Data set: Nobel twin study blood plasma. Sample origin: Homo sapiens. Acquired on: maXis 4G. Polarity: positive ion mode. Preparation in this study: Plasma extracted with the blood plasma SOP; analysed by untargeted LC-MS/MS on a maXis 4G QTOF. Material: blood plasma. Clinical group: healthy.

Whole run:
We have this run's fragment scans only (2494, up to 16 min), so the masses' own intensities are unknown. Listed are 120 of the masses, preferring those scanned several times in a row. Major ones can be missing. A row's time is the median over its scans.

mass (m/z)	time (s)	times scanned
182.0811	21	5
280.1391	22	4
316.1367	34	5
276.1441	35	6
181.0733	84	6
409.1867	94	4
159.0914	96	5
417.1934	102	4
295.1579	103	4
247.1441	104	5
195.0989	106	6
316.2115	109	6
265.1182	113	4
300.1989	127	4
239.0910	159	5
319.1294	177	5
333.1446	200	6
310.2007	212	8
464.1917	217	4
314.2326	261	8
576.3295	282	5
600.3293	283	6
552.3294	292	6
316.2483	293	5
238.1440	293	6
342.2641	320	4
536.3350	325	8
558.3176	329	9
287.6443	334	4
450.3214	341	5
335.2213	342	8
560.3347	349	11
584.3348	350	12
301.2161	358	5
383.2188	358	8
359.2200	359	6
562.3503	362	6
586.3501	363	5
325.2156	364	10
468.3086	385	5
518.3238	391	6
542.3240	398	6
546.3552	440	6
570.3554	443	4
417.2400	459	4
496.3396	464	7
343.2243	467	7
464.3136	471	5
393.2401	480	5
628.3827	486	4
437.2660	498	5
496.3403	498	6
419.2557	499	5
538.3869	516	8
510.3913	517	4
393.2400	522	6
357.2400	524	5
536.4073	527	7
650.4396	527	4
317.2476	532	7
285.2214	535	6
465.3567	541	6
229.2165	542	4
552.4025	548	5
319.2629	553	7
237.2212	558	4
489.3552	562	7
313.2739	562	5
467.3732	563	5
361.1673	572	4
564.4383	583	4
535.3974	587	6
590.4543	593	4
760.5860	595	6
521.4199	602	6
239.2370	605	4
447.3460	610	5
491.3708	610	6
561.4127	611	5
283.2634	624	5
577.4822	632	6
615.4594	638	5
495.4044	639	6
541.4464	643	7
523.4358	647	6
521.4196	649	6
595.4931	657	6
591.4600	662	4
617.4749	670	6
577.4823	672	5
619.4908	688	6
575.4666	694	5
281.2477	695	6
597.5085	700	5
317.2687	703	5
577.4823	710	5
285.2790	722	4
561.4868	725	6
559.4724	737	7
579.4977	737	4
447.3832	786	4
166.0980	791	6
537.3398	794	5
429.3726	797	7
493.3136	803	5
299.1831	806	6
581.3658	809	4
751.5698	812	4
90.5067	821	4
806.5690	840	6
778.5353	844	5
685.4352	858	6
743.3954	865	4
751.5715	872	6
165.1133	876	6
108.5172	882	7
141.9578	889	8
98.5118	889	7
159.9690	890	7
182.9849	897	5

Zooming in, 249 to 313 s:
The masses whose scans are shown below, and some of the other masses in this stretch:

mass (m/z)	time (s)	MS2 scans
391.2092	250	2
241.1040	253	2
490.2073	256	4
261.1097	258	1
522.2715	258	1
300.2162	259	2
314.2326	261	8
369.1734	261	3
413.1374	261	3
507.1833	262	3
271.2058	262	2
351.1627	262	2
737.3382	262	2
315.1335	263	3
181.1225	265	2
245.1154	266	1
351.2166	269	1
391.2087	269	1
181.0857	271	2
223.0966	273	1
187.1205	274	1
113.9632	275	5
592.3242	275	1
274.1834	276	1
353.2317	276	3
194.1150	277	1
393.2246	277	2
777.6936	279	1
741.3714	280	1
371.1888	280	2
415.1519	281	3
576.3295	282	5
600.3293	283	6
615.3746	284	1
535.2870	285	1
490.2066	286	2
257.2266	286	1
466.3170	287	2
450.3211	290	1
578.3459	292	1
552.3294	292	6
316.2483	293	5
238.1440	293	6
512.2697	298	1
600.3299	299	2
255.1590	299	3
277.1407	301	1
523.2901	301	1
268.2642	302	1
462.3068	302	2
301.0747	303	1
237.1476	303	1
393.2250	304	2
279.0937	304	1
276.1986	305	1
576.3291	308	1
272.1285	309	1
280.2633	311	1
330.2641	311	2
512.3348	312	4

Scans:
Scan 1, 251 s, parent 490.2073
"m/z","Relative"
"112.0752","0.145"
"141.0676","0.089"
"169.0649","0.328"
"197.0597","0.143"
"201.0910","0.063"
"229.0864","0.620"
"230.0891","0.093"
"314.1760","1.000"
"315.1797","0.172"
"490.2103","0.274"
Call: Likely formula C25H31NO9 ([M+H]+, ion C25H32NO9+). Confidence 0.85.
Possible structures for C25H31NO9 [M+H]+ (probability): COc1cc(C=CC=CC=CC(=O)N2CCCCC2)ccc1OC1OC(C(=O)O)C(O)C(O)C1O (in silico): 0.15; other: 0.85
Peak assignments: 490.2103 = precursor; 229.0864 = C14H13O3+; 201.0910 = C13H13O2+; 197.0597 = C13H9O2+; 169.0649 = C12H9O+; 112.0752 = C6H10NO+

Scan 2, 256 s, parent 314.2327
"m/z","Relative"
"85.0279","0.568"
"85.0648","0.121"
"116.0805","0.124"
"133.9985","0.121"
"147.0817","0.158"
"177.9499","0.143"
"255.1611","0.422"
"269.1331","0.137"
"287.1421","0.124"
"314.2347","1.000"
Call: Fragments with one fitting formula: 85.0648 C5H9O+, 85.0279 C4H5O2+.

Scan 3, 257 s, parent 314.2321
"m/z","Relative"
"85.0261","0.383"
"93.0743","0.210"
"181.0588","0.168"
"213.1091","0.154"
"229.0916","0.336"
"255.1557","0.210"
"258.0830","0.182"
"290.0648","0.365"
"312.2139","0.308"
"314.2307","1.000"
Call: Composition C17H32NO4+; not identified further. A better scan would help confirm this. Much of the strong signal is not assigned to this ion.

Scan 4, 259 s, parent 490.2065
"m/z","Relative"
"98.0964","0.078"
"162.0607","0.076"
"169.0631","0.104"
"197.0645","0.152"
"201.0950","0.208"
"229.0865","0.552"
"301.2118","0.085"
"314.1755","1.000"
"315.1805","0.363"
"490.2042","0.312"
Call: Best ion formula, uncertain: C25H32NO9+.

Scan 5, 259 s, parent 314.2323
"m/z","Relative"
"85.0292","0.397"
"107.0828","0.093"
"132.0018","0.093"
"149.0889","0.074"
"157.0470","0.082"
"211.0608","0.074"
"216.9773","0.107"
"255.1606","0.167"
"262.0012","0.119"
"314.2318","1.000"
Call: Composition C17H32NO4+; not identified further. A better scan would help confirm this.

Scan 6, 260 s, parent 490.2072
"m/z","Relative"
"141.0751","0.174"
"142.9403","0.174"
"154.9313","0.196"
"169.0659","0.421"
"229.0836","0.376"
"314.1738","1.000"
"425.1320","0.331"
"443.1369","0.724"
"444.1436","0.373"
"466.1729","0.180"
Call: Best ion formula, uncertain: C25H32NO9+. Much of the strong signal is not assigned to this ion.

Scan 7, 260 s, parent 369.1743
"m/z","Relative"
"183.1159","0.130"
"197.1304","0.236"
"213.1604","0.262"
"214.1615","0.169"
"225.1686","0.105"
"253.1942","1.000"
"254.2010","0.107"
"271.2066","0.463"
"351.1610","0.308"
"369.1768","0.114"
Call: Composition C19H29O5S+; not identified further. A better scan would help confirm this. Much of the strong signal is not assigned to this ion.

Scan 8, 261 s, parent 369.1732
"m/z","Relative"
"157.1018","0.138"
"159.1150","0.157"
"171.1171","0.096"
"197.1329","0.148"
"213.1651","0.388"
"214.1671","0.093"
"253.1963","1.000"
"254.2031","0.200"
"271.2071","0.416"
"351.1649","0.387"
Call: Composition C19H29O5S+; not identified further. A better scan would help confirm this.

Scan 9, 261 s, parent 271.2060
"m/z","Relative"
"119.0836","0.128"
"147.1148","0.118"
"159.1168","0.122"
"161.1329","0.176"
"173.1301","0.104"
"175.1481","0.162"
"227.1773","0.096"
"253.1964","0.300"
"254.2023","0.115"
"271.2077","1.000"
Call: Fragments with one fitting formula: 159.1168 C12H15+.

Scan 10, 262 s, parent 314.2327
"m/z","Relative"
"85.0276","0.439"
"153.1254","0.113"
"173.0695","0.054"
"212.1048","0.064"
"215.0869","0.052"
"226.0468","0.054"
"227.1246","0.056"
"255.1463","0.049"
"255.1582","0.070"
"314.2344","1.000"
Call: Precursor loses C3H9N to 255.1582.

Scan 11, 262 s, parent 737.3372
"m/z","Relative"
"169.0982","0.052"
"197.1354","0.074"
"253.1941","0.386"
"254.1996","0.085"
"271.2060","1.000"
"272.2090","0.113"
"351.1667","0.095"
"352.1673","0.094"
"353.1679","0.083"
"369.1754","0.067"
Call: Composition C38H57O10S2+; not identified further. Confidence 0.96. Likely class: Steroids and steroid derivatives.
Peak assignments: 271.2060 = C19H27O+; 253.1941 = C19H25+; 197.1354 = C12H21S+

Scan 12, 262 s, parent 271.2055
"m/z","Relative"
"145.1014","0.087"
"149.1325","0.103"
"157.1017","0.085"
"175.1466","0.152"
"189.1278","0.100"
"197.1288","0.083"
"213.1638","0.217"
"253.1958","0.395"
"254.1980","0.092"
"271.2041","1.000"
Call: Composition C19H27O+; not identified further.

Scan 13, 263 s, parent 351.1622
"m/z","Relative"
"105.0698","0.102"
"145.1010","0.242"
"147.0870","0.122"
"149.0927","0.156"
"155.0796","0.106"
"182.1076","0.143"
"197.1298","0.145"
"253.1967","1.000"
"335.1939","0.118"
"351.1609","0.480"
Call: Best ion formula, uncertain: C19H27O4S+.

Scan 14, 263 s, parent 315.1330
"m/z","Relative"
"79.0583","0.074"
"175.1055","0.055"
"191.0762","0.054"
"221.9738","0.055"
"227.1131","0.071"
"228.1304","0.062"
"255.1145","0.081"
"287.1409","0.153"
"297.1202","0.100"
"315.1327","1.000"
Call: Composition C17H19N2O4+; not identified further. A better scan would help confirm this.

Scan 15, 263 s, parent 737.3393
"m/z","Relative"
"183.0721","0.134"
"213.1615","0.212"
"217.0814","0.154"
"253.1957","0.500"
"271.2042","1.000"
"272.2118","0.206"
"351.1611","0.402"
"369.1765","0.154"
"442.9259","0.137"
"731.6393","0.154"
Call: Best ion formula, uncertain: C38H57O10S2+. Another ion of the same compound would help confirm this.

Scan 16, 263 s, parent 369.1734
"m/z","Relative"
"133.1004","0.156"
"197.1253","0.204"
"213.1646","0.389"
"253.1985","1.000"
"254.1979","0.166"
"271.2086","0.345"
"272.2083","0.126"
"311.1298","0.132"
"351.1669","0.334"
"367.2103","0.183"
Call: Likely formula C19H28O5S ([M+H]+, ion C19H29O5S+).

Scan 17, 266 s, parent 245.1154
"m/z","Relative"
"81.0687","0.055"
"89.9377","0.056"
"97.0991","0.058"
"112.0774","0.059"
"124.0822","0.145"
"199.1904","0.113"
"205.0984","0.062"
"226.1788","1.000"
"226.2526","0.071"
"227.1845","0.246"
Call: Best ion formula, uncertain: C13H18NaO3+. A better scan would help confirm this. Much of the strong signal is not assigned to this ion.

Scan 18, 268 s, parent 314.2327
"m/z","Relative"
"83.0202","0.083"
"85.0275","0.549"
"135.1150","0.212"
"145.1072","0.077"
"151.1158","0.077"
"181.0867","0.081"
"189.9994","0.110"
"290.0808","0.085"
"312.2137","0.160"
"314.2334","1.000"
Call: Best ion formula, uncertain: C17H32NO4+.

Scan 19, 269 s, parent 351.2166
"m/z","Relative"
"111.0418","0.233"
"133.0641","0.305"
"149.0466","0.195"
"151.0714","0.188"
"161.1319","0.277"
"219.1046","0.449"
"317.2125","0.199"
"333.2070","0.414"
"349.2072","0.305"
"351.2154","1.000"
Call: Likely formula C20H30O5 ([M+H]+, ion C20H31O5+).

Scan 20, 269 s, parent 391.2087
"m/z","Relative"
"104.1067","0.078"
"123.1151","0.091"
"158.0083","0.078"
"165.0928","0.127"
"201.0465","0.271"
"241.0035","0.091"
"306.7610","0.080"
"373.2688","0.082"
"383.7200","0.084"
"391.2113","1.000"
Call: Fragments with one fitting formula: 104.1067 C5H14NO+.

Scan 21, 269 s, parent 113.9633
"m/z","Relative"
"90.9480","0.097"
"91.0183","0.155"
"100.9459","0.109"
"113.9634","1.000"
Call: Likely iron adduct ion: FeC2H4NO+. A better scan would help confirm this. Confidence 0.94.

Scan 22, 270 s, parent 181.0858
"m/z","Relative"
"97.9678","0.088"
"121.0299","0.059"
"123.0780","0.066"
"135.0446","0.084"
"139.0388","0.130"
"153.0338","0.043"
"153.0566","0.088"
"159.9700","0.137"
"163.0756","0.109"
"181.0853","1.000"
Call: Likely formula C10H12O3 ([M+H]+, ion C10H13O3+).

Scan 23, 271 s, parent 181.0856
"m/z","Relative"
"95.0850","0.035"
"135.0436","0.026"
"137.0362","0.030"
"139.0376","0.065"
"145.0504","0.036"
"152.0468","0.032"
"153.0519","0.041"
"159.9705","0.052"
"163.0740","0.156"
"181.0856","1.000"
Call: Composition C10H13O3+; not identified further.

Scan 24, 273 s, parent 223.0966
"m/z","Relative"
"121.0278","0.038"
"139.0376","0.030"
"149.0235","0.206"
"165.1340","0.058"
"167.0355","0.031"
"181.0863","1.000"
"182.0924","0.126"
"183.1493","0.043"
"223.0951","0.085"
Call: Likely formula C12H14O4 ([M+H]+, ion C12H15O4+). A better scan would help confirm this. Confidence 0.82.
Peak assignments: 223.0951 = precursor; 181.0863 = C10H13O3+; 149.0235 = C8H5O3+

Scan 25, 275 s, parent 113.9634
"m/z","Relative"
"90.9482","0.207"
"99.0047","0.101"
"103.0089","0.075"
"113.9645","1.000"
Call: Reads as inorganic or metal-containing ion. A better scan would help confirm this. Confidence 0.78.

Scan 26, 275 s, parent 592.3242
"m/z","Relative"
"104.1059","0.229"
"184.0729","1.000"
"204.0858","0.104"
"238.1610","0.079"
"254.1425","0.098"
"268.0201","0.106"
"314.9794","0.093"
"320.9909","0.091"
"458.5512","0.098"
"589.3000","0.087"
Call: Likely formula C28H50NO10P ([M+H]+, ion C28H51NO10P+). Confidence 0.77. Likely class: Fatty Acyls.
Possible structures for C28H50NO10P [M+H]+ (probability): 2-(prostaglandin H2)-glycero-3-phosphocholine, CCCCCC(O)C=CC1C2CC(OO2)C1CC=CCCCC(=O)OC(CO)COP(=O)([O-])OCC[N+](C)(C)C: 0.39; 2-(prostaglandin E2)-glycero-3-phosphocholine, CCCCCC(O)C=CC1C(O)CC(=O)C1CC=CCCCC(=O)OC(CO)COP(=O)([O-])OCC[N+](C)(C)C: 0.29; other: 0.32
Peak assignments: 204.0858 = C8H14NO5+; 184.0729 = C5H15NO4P+; 104.1059 = C5H14NO+

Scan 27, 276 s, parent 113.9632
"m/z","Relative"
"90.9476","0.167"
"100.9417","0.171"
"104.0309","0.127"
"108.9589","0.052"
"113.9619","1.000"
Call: Reads as inorganic or metal-containing ion. Confidence 0.65.

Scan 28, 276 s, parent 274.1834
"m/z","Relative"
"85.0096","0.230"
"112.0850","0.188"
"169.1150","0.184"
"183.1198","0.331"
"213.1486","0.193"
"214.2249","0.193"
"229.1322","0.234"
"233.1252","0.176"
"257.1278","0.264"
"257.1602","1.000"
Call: Composition C14H28NO2S+; not identified further. A better scan would help confirm this. Much of the strong signal is not assigned to this ion.

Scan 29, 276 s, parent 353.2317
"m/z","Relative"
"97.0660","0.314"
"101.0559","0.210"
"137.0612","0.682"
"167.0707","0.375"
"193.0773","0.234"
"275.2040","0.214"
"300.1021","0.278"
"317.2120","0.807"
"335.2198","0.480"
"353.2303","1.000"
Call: Best ion formula, uncertain: C20H33O5+.

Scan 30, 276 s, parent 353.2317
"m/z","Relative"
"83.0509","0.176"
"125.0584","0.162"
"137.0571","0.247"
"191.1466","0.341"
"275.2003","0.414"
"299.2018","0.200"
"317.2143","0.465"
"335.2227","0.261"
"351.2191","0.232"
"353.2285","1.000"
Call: No annotation.

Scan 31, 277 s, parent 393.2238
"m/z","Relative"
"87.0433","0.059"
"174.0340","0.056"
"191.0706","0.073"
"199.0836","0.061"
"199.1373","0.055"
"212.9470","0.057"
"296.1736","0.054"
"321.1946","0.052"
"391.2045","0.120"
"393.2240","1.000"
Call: Not annotated.

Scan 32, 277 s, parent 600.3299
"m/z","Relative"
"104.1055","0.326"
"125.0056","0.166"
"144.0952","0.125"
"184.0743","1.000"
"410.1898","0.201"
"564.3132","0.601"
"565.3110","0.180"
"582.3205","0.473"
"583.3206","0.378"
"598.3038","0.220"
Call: Composition C30H51NO9P+; not identified further.

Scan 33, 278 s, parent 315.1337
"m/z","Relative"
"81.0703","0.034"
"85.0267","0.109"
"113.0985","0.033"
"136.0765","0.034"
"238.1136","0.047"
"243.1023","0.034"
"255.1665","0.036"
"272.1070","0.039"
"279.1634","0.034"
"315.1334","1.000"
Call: Best ion formula, uncertain: C17H19N2O4+. A better scan would help confirm this.

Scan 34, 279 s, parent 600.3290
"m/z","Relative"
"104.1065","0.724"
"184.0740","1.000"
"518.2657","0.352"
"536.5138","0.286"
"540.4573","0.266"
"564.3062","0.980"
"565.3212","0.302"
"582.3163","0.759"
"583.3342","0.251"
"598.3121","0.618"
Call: Best ion formula, uncertain: C30H51NO9P+.

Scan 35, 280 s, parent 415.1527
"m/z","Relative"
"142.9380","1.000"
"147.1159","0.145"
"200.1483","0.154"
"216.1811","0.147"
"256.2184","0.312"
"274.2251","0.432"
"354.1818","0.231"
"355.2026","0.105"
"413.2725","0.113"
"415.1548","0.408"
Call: Unassigned.

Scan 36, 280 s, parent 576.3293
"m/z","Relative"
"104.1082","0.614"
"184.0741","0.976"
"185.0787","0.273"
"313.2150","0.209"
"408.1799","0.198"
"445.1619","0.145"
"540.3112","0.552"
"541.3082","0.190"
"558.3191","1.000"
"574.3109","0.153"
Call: Best ion formula, uncertain: C28H51NO9P+.

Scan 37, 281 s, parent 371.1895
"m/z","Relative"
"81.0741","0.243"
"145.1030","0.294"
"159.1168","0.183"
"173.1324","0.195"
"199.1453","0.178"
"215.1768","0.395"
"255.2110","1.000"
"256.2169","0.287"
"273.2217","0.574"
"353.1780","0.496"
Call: Best ion formula, uncertain: C19H31O5S+. Much of the strong signal is not assigned to this ion.

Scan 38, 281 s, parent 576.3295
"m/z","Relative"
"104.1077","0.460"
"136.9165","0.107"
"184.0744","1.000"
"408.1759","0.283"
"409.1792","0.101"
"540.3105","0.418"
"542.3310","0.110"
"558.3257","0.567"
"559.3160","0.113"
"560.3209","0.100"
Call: Best ion formula, uncertain: C28H51NO9P+. A better scan would help confirm this.

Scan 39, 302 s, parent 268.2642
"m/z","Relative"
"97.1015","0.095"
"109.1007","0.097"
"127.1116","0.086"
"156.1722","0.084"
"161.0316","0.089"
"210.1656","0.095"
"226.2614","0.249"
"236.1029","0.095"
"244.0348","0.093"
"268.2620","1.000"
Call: Fragments with one fitting formula: 127.1116 C8H15O+, 109.1007 C8H13+.

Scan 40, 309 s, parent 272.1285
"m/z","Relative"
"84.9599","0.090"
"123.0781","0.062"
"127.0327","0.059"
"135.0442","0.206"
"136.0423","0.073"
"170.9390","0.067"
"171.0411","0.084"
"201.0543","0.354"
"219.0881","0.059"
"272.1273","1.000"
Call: Likely formula C16H17NO3 ([M+H]+, ion C16H18NO3+).

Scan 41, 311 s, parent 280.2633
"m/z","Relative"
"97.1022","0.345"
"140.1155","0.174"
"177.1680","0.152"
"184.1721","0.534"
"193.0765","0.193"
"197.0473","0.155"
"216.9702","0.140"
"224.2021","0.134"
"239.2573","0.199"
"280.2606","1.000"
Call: No confident match or formula.

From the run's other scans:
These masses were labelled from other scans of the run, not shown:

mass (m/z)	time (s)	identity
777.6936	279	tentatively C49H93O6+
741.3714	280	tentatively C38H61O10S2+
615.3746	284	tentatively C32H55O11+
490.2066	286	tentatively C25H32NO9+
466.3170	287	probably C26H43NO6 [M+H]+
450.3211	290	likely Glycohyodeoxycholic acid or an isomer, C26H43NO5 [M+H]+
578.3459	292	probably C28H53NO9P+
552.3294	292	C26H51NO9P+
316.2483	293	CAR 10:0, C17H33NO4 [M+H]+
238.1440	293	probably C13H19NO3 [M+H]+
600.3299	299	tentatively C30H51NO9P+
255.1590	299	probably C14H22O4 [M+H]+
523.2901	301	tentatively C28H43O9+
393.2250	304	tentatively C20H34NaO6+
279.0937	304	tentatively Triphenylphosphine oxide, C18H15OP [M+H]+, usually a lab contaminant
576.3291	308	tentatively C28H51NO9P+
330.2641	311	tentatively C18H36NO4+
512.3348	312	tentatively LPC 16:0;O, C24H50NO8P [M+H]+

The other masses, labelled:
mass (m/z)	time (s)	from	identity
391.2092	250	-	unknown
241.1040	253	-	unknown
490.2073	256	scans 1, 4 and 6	probably C25H31NO9 [M+H]+
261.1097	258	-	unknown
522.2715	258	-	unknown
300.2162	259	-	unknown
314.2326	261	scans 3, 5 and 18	probably C17H32NO4+ (the spectrum may be mixed)
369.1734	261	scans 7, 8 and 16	probably C19H28O5S [M+H]+
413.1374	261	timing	probably [M+2Na-H]+ of the molecule that gives 369.1734 (C19H28O5S)
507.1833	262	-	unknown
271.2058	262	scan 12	probably C19H27O+
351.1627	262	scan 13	tentatively C19H27O4S+
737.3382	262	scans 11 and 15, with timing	probably [2M+H]+ of the molecule that gives 369.1734 (C19H28O5S)
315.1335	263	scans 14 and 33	probably C17H19N2O4+
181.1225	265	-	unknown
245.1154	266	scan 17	tentatively C13H18NaO3+ (the spectrum may be mixed)
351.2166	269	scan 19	probably C20H30O5 [M+H]+
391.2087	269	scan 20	unknown
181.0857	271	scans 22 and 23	probably C10H12O3 [M+H]+
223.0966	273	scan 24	probably C12H14O4 [M+H]+
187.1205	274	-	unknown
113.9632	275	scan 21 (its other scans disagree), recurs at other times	probably an iron adduct ion (perhaps background, or a peak's tail)
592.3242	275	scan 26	probably C28H50NO10P [M+H]+
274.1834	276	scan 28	probably C14H28NO2S+ (the spectrum may be mixed)
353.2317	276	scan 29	tentatively C20H33O5+
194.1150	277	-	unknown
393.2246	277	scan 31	unknown
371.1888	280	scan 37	tentatively C19H31O5S+ (the spectrum may be mixed)
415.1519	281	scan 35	unknown
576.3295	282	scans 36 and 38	tentatively C28H51NO9P+
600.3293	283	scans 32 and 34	probably C30H51NO9P+
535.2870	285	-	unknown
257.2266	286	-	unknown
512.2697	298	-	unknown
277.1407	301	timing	probably [M+Na]+ of the molecule that gives 255.1590 (C14H22O4)
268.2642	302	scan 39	unknown
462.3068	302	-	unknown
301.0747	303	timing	probably [M+Na]+ of the molecule that gives 279.0937 (tentatively Triphenylphosphine oxide), usually a lab contaminant
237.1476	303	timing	probably [M+H-H2O]+ of the molecule that gives 255.1590 (C14H22O4)
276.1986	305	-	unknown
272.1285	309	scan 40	probably C16H17NO3 [M+H]+
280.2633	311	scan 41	unknown

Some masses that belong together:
- At 261 s, 3 masses probably come from one molecule, C19H28O5S: 369.1734 [M+H]+, 413.1374 [M+2Na-H]+ and 737.3382 [2M+H]+.
- At 299 s, 3 masses probably come from one molecule, C14H22O4: 255.1590 [M+H]+, 277.1407 [M+Na]+ and 237.1476 [M+H-H2O]+.
- At 304 s, 2 masses probably come from one molecule, tentatively Triphenylphosphine oxide (C18H15OP), usually a lab contaminant: 279.0937 [M+H]+ and 301.0747 [M+Na]+.